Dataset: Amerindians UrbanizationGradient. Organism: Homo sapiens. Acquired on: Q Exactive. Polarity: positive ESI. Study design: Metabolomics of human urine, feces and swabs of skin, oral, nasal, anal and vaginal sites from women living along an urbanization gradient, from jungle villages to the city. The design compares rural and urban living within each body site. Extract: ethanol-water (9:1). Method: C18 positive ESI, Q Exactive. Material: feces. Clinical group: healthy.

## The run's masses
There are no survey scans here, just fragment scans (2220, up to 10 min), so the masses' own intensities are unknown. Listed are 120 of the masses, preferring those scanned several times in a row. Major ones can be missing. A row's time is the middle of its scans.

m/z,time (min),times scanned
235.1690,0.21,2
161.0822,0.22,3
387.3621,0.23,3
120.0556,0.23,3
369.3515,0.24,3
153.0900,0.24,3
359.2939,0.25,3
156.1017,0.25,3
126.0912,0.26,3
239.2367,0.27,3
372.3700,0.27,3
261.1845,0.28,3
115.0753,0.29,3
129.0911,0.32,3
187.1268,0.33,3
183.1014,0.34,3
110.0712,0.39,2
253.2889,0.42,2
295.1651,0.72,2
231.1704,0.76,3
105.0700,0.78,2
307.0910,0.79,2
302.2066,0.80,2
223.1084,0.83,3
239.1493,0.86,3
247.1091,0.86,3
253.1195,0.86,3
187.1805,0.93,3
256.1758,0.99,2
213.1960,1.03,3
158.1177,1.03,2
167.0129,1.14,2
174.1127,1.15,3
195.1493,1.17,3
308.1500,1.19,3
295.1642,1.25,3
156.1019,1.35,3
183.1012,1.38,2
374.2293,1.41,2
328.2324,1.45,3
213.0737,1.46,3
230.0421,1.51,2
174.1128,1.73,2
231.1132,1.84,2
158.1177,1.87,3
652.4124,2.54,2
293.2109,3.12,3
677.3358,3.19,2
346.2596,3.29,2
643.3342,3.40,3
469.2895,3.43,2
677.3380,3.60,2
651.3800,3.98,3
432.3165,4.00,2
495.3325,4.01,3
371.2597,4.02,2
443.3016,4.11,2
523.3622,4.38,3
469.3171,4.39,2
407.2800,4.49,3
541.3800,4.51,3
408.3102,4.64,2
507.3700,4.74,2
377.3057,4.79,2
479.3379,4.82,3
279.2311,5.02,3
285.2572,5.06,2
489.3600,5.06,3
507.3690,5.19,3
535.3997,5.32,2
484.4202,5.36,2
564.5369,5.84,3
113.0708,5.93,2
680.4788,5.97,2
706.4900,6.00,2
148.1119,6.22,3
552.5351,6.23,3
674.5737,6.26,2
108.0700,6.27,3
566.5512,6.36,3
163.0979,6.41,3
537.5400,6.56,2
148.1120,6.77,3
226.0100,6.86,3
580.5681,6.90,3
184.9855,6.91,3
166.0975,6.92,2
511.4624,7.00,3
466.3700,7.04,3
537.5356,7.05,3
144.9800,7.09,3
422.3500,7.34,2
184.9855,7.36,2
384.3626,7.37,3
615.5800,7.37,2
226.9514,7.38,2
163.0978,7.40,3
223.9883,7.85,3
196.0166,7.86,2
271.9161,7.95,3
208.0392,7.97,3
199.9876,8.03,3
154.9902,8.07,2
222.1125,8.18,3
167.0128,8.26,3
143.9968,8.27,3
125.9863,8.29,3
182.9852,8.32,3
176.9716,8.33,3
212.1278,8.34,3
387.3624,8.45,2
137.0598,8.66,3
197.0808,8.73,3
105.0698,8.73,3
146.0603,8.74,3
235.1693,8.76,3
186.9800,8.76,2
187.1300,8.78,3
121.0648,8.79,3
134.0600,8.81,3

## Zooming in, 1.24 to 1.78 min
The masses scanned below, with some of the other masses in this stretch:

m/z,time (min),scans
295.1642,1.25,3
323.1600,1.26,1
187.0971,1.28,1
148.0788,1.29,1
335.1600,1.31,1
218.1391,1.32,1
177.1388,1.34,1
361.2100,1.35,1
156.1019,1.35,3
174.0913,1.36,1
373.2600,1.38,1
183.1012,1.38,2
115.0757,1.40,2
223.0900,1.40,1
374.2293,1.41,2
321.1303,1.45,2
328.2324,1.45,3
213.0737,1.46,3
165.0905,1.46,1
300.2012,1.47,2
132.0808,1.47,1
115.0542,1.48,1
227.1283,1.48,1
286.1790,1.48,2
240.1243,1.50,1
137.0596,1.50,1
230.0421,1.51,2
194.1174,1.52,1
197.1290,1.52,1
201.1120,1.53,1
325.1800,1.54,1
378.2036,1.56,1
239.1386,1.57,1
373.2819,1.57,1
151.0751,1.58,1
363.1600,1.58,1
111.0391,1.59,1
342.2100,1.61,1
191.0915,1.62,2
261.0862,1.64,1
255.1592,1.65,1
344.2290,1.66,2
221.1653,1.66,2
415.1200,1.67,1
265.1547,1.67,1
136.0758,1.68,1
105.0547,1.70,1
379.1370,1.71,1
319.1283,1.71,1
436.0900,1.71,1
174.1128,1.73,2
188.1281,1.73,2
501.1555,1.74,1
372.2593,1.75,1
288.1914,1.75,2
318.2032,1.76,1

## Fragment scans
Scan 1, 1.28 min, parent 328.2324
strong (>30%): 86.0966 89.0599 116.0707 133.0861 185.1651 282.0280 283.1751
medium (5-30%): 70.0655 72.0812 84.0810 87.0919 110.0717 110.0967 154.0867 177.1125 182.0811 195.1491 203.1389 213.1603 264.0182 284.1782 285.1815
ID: Ion formula probably C14H34NO7+. (p = 0.70).
Annotated peaks: 283.1751 C12H27O7+ loss of C2H7N; 177.1125 C8H17O4+; 154.0867 C8H12NO2+; 133.0861 C6H13O3+; 89.0599 C4H9O2+

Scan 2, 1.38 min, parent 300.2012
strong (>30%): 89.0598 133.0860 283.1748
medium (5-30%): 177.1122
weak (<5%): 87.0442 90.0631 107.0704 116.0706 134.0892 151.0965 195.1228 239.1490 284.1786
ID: Hexaethylene glycol, OCCOCCOCCOCCOCCOCCO; C12H26O7, [M+NH4]+. No standard was run. (p = 0.95). Class: Organooxygen compounds.
Ranked candidates for C12H26O7 [M+NH4]+: Hexaethylene glycol, OCCOCCOCCOCCOCCOCCO 95%; something else 5%
Annotated peaks: 283.1748 C12H27O7+ loss of NH3; 133.0860 C6H13O3+ (piece *CCOCCOCCO); 89.0598 C4H9O2+ (piece *CCOCCO)

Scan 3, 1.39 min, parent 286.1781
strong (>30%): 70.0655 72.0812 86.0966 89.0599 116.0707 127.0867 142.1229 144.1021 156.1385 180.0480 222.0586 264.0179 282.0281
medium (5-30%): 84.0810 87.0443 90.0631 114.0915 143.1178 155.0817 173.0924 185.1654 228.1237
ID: Ion formula probably C13H24N3O4+. A better scan would help confirm this. (p = 0.52).
Ranked candidates for C13H23N3O4 [M+H]+: Gly-Ile-Pro, CCC(C)C(NC(=O)CN)C(=O)N1CCCC1C(=O)O 21%; something else 79%
Annotated peaks: 228.1237 C11H18NO4+ loss of C2H6N2; 185.1654 C10H21N2O+ loss of C3H3NO3; 173.0924 C7H13N2O3+ loss of C6H11NO; 156.1385 C9H18NO+ loss of C4H6N2O3; 155.0817 C7H11N2O2+ loss of C6H13NO2; 144.1021 C7H14NO2+ loss of C6H10N2O2; 143.1178 C7H15N2O+ loss of C6H9NO3; 142.1229 C8H16NO+ loss of C5H8N2O3; 127.0867 C6H11N2O+ loss of C7H13NO3; 116.0707 C5H10NO2+ loss of C8H14N2O2; 114.0915 C6H12NO+ loss of C7H12N2O3; 89.0599 C4H9O2+ loss of C9H15N3O2; 87.0443 C4H7O2+ loss of C9H17N3O2; 86.0966 C5H12N+; 84.0810 C5H10N+; 72.0812 C4H10N+; 70.0655 C4H8N+

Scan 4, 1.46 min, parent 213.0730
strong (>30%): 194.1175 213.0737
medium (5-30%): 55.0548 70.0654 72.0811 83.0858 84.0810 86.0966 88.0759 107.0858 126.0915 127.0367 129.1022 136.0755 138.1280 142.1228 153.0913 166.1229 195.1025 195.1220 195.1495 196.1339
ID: Low-mass fragments fit 83.0858 C6H11+, 70.0654 C4H8N+, 55.0548 C4H7+. Often a marker: 70.0654 (proline immonium); isomers are possible. Formula: undetermined. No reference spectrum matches.

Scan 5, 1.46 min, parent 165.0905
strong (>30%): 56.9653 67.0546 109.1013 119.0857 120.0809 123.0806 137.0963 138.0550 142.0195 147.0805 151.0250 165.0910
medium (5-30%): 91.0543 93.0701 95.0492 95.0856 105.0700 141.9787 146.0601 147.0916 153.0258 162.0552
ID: Neutral losses: H2O to 147.0805, CO to 137.0963, C2H2O to 123.0806, CH2O2 to 119.0857. Low-mass fragments fit 120.0809 C8H10N+, 119.0857 C9H11+, 109.1013 C8H13+, 105.0700 C8H9+, 95.0856 C7H11+, 93.0701 C7H9+, 91.0543 C7H7+, 67.0546 C5H7+. Often a marker: 120.0809 (phenylalanine immonium), 91.0543 (benzyl or tropylium); isomers are possible. Formula: undetermined. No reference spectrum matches.

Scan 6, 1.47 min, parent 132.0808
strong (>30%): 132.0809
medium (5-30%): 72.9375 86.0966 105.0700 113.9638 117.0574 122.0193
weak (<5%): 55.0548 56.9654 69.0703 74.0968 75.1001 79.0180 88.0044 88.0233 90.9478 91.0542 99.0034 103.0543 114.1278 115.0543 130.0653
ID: Composition C9H10N+; not identified further.

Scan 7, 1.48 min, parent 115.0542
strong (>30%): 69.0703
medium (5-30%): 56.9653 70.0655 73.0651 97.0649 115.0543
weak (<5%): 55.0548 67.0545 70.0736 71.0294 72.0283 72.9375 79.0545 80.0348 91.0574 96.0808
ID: Composition C9H7+; not identified further. This ion alone may not settle the call. Some main peaks are unassigned, so the spectrum may be mixed.

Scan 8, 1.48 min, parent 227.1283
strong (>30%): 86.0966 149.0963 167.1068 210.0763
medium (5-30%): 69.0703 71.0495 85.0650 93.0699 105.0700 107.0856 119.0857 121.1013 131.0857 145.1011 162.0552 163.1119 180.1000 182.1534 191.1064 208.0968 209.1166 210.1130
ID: Neutral losses: 2 H2O to 191.1064, C2H4O2 to 167.1068, CH2O2 + H2O to 163.1119. Low-mass fragments fit 119.0857 C9H11+, 107.0856 C8H11+, 105.0700 C8H9+, 93.0699 C7H9+, 86.0966 C5H12N+, 71.0495 C4H7O+, 69.0703 C5H9+. Often a marker: 86.0966 (leucine or isoleucine immonium); isomers are possible. Formula: undetermined. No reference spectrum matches.

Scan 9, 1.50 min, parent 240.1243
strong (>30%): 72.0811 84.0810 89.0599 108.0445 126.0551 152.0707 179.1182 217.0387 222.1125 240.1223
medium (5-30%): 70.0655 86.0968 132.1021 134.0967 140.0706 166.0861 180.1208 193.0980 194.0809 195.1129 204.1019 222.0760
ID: Ion formula probably C12H18NO4+. A better scan would help confirm this. (p = 0.80).
Ranked candidates for C12H17NO4 [M+H]+: CCc1c(O)c(=O)ccn1CCCCC(=O)O (in silico) 13%; something else 87%
Annotated peaks: 240.1223 precursor; 222.1125 C12H16NO3+ loss of H2O; 204.1019 C12H14NO2+ loss of 2 H2O; 194.0809 C10H12NO3+ loss of C2H6O; 166.0861 C9H12NO2+ loss of C3H6O2; 152.0707 C8H10NO2+ loss of C4H8O2; 140.0706 C7H10NO2+ loss of C5H8O2; 134.0967 C9H12N+ loss of C3H6O4; 132.1021 C6H14NO2+ loss of C6H4O2; 126.0551 C6H8NO2+ loss of C6H10O2; 108.0445 C6H6NO+ loss of C6H12O3; 89.0599 C4H9O2+ loss of C8H9NO2; 86.0968 C5H12N+ loss of C7H6O4; 84.0810 C5H10N+ loss of C7H8O4; 72.0811 C4H10N+ loss of C8H8O4; 70.0655 C4H8N+ loss of C8H10O4

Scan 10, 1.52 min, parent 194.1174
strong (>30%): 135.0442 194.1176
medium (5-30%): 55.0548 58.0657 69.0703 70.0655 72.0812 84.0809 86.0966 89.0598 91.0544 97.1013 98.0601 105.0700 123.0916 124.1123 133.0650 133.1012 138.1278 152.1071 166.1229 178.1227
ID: Ion C11H16NO2+, likely [M+H]+ of C11H15NO2; structure open. (p = 0.86).
Ranked candidates for C11H15NO2 [M+H]+: 3,4-Methylenedioxy-N-methylamphetamine (MDMA), CNC(C)Cc1ccc2c(c1)OCO2 48%; something else 52%
Annotated peaks: 194.1176 precursor; 166.1229 C10H16NO+ loss of CO; 152.1071 C9H14NO+ loss of C2H2O; 138.1278 C9H16N+ loss of C2O2; 135.0442 C8H7O2+ loss of C3H9N; 133.1012 C10H13+ loss of CH3NO2; 133.0650 C9H9O+ loss of C2H7NO; 124.1123 C8H14N+ loss of C3H2O2; 105.0700 C8H9+ loss of C3H7NO2; 98.0601 C5H8NO+ loss of C6H8O; 97.1013 C7H13+ loss of C4H3NO2; 91.0544 C7H7+ loss of C4H9NO2; 86.0966 C5H12N+ loss of C6H4O2; 84.0809 C5H10N+ loss of C6H6O2; 72.0812 C4H10N+ loss of C7H6O2; 70.0655 C4H8N+ loss of C7H8O2; 69.0703 C5H9+ loss of C6H7NO2; 58.0657 C3H8N+ loss of C8H8O2; 55.0548 C4H7+ loss of C7H9NO2

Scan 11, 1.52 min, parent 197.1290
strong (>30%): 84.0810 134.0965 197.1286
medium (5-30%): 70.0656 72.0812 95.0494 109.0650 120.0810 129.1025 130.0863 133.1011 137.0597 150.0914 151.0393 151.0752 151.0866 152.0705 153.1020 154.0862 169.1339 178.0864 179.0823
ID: Ion formula probably C10H17N2O2+. (p = 0.79).
Annotated peaks: 197.1286 precursor; 169.1339 C9H17N2O+ loss of CO; 154.0862 C8H12NO2+ loss of C2H5N; 153.1020 C8H13N2O+ loss of C2H4O; 152.0705 C8H10NO2+ loss of C2H7N; 151.0866 C8H11N2O+ loss of C2H6O; 151.0752 C9H11O2+ loss of CH6N2; 150.0914 C9H12NO+ loss of CH5NO; 137.0597 C8H9O2+ loss of C2H8N2; 134.0965 C9H12N+ loss of CH5NO2; 130.0863 C6H12NO2+ loss of C4H5N; 129.1025 C6H13N2O+ loss of C4H4O; 120.0810 C8H10N+ loss of C2H7NO2; 109.0650 C7H9O+ loss of C3H8N2O; 95.0494 C6H7O+ loss of C4H10N2O; 84.0810 C5H10N+ loss of C5H7NO2; 72.0812 C4H10N+ loss of C6H7NO2; 70.0656 C4H8N+ loss of C6H9NO2

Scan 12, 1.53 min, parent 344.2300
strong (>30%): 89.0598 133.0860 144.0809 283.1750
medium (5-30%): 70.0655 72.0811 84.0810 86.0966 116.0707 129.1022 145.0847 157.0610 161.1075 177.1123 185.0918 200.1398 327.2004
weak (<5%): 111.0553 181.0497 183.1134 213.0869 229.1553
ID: Ion formula probably C14H34NO8+. A better scan would help confirm this. (p = 0.85).
Annotated peaks: 327.2004 C14H31O8+ loss of NH3; 283.1750 C12H27O7+ loss of C2H7NO; 177.1123 C8H17O4+; 133.0860 C6H13O3+; 89.0598 C4H9O2+

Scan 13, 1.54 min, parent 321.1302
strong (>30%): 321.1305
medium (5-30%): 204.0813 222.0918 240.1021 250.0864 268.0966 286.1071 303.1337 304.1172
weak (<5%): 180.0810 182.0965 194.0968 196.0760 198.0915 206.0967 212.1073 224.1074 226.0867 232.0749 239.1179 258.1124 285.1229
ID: Appears at about the same time as scan 2, and the two masses fit one molecule, C12H26O7, as [M+NH4]+ there and [M+K]+ here. That would make the ion C12H26KO7+.

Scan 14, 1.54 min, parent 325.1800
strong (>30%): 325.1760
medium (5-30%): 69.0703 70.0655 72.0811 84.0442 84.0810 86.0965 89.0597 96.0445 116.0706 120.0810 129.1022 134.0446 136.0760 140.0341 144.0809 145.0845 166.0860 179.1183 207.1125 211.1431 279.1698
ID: Low-mass fragments fit 144.0809 C10H10N+, 120.0810 C8H10N+, 116.0706 C5H10NO2+, 89.0597 C4H9O2+, 86.0965 C5H12N+, 84.0810 C5H10N+, 84.0442 C4H6NO+, 72.0811 C4H10N+, 70.0655 C4H8N+, 69.0703 C5H9+. Often a marker: 120.0810 (phenylalanine immonium), 89.0597 (polyethylene glycol unit), 86.0965 (leucine or isoleucine immonium); isomers are possible. Formula: undetermined. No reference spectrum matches.

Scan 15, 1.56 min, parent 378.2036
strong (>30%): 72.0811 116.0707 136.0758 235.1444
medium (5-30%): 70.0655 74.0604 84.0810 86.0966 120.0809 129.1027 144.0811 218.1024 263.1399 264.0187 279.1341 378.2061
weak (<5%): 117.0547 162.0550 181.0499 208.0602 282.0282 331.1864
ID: Ion C19H28N3O5+, likely [M+H]+ of C19H27N3O5; structure open. (p = 0.96). Class: Carboxylic acids and derivatives.
Ranked candidates for C19H27N3O5 [M+H]+: Val-Tyr-Pro, CC(C)C(N)C(=O)NC(Cc1ccc(O)cc1)C(=O)N1CCCC1C(=O)O 27%; Tyr-Val-Pro, CC(C)C(NC(=O)C(N)Cc1ccc(O)cc1)C(=O)N1CCCC1C(=O)O 20%; something else 53%
Annotated peaks: 378.2061 precursor; 279.1341 C14H19N2O4+ loss of C5H9NO; 263.1399 C14H19N2O3+ loss of C5H9NO2; 235.1444 C13H19N2O2+ loss of C6H9NO3; 218.1024 C9H16NO5+ loss of C10H12N2; 144.0811 C10H10N+; 136.0758 C8H10NO+; 129.1027 C6H13N2O+; 120.0809 C8H10N+; 116.0707 C5H10NO2+; 86.0966 C5H12N+; 84.0810 C5H10N+; 74.0604 C3H8NO+; 72.0811 C4H10N+; 70.0655 C4H8N+

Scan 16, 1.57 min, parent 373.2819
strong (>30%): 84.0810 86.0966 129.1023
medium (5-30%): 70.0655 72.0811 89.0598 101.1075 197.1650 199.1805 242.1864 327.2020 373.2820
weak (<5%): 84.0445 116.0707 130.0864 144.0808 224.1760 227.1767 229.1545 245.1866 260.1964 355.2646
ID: Tentatively Lys-Ile-Leu, CCC(C)C(NC(=O)C(N)CCCCN)C(=O)NC(CC(C)C)C(=O)O or a related isomer (C18H36N4O4, [M+H]+). (p = 0.52). Class: Polypeptides.
Annotated peaks: 373.2820 precursor; 242.1864 C12H24N3O2+ loss of C6H13NO2; 199.1805 C11H23N2O+ loss of C7H14N2O3; 197.1650 C11H21N2O+ loss of C7H16N2O3; 144.0808 C10H10N+; 129.1023 C6H13N2O+; 101.1075 C5H13N2+; 86.0966 C5H12N+; 84.0810 C5H10N+; 72.0811 C4H10N+; 70.0655 C4H8N+

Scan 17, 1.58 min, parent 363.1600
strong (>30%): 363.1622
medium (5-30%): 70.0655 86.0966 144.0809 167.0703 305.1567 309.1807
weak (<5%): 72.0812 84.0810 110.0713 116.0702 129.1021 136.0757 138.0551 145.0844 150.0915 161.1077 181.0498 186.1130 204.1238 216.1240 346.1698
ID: Low-mass fragments fit 144.0809 C10H10N+, 116.0702 C5H10NO2+, 86.0966 C5H12N+, 84.0810 C5H10N+, 72.0812 C4H10N+, 70.0655 C4H8N+. Often a marker: 86.0966 (leucine or isoleucine immonium), 84.0810 (lysine or pipecolate immonium), 70.0655 (proline immonium); isomers are possible. Formula: undetermined. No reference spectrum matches.

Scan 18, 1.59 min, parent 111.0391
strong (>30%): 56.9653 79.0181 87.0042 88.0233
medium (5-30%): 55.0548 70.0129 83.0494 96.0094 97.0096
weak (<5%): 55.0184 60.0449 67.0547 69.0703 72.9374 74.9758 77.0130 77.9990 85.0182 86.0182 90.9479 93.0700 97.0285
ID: Formula: undetermined. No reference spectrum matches.

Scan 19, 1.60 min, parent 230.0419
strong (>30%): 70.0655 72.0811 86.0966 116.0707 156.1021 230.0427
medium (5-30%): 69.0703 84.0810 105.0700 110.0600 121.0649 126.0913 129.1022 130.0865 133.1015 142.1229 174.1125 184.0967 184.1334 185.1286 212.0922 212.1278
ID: Ion formula probably C10H9NNaO4+. This ion alone may not settle the call. Some main peaks are unassigned, so the spectrum may be mixed.

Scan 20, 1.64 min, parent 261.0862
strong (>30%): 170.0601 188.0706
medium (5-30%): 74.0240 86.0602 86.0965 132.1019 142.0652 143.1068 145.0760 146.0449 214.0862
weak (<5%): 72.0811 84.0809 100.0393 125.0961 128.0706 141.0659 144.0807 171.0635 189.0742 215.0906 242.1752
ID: Tentatively O=C(O)C1Cc2c([nH]c3ccccc23)C(C(=O)O)N1 (C13H12N2O4, [M+H]+). (p = 0.70).
Ranked candidates for C13H12N2O4 [M+H]+: O=C(O)C1Cc2c([nH]c3ccccc23)C(C(=O)O)N1 70%; something else 30%
Annotated peaks: 188.0706 C11H10NO2+ loss of C2H3NO2; 170.0601 C11H8NO+ loss of C2H5NO3; 146.0449 C5H8NO4+ loss of C8H5N; 145.0760 C9H9N2+ loss of C4H4O4; 142.0652 C10H8N+ loss of C3H5NO4; 86.0602 C4H8NO+ loss of C9H5NO3; 74.0240 C2H4NO2+ loss of C11H9NO2

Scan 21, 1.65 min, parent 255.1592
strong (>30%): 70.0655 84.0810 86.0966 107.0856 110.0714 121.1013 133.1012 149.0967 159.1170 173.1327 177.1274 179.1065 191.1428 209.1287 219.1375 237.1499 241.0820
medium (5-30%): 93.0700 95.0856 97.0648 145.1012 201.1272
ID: Neutral losses: H2O to 237.1499, 2 H2O to 219.1375, 3 H2O to 201.1272, CH2O2 + H2O to 191.1428. Low-mass fragments fit 149.0967 C10H13O+, 133.1012 C10H13+, 107.0856 C8H11+, 95.0856 C7H11+, 93.0700 C7H9+, 86.0966 C5H12N+, 84.0810 C5H10N+, 70.0655 C4H8N+. Often a marker: 86.0966 (leucine or isoleucine immonium), 84.0810 (lysine or pipecolate immonium), 70.0655 (proline immonium); isomers are possible. Formula: undetermined. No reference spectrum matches.

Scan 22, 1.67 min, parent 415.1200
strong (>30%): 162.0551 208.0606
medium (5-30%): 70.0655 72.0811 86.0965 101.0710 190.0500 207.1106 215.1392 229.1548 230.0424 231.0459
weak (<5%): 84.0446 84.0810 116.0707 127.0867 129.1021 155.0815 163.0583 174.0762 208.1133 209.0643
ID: Possibly a dimer of the ion at 208.0606. Low-mass fragments fit 101.0710 C4H9N2O+, 86.0965 C5H12N+, 72.0811 C4H10N+, 70.0655 C4H8N+. Often a marker: 70.0655 (proline immonium); isomers are possible. Ranked ion formulas (unconfirmed): C14H27N2O8S2+, score 0.13. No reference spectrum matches.

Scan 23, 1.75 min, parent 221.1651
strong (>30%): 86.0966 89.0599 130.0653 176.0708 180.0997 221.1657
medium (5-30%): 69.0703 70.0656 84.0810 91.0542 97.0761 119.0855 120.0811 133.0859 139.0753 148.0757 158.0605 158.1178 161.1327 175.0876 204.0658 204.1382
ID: Composition C13H21N2O+; not identified further. A better scan would help confirm this. Some main peaks are unassigned, so the spectrum may be mixed.

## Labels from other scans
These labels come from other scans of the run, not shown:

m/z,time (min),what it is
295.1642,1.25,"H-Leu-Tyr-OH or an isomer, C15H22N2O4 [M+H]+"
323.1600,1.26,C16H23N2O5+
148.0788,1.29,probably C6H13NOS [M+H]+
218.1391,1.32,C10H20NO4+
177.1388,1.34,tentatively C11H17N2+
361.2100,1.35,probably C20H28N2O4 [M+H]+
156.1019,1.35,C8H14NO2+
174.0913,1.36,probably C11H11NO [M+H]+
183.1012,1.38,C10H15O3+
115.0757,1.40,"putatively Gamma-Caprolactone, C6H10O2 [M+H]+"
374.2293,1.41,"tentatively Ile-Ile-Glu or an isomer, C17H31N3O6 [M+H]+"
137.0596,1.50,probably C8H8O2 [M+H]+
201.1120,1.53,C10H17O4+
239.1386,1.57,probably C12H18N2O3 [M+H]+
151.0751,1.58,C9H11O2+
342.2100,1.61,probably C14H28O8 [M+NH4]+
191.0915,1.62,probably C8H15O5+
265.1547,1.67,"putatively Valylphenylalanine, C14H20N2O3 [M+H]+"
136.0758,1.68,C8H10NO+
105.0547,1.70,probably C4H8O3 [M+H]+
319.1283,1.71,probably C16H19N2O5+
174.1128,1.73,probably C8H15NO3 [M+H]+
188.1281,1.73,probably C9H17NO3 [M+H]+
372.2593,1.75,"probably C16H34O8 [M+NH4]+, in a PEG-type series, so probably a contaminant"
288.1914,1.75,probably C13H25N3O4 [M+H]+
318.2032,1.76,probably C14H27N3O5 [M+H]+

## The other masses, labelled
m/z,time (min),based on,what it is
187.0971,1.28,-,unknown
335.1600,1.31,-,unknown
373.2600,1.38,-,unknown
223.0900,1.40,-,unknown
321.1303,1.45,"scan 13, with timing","probably [M+K]+ of the molecule that gives 300.2012 (Hexaethylene glycol), usually a lab contaminant"
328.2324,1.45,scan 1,"tentatively C14H34NO7+, in a PEG-type series, so probably a contaminant"
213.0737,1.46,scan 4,unknown
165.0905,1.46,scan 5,unknown
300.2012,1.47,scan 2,"Hexaethylene glycol, C12H26O7 [M+NH4]+, usually a lab contaminant"
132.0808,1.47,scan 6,probably C9H10N+
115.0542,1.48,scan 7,probably C9H7+ (the spectrum may be mixed)
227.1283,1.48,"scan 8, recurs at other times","unknown (perhaps background, or a peak's tail)"
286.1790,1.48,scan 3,tentatively C13H24N3O4+
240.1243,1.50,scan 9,tentatively C12H18NO4+
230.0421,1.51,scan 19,tentatively C10H9NNaO4+ (the spectrum may be mixed)
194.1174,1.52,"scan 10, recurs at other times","probably C11H15NO2 [M+H]+ (perhaps background, or a peak's tail)"
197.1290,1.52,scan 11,tentatively C10H17N2O2+
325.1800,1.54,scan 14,unknown
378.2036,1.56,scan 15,probably C19H27N3O5 [M+H]+
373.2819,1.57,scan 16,"tentatively Lys-Ile-Leu or an isomer, C18H36N4O4 [M+H]+"
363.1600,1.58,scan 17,unknown
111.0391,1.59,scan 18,unknown
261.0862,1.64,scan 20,"tentatively O=C(O)C1Cc2c([nH]c3ccccc23)C(C(=O)O)N1, C13H12N2O4 [M+H]+"
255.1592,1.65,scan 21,unknown
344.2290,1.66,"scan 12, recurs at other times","tentatively C14H34NO8+ (perhaps background, or a peak's tail)"
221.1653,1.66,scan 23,probably C13H21N2O+ (the spectrum may be mixed)
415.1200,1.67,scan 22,unknown
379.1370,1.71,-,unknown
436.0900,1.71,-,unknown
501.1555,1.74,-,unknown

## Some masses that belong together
- At 1.47 min, 2 masses probably come from one molecule, Hexaethylene glycol (C12H26O7), usually a lab contaminant: 300.2012 [M+NH4]+ and 321.1303 [M+K]+.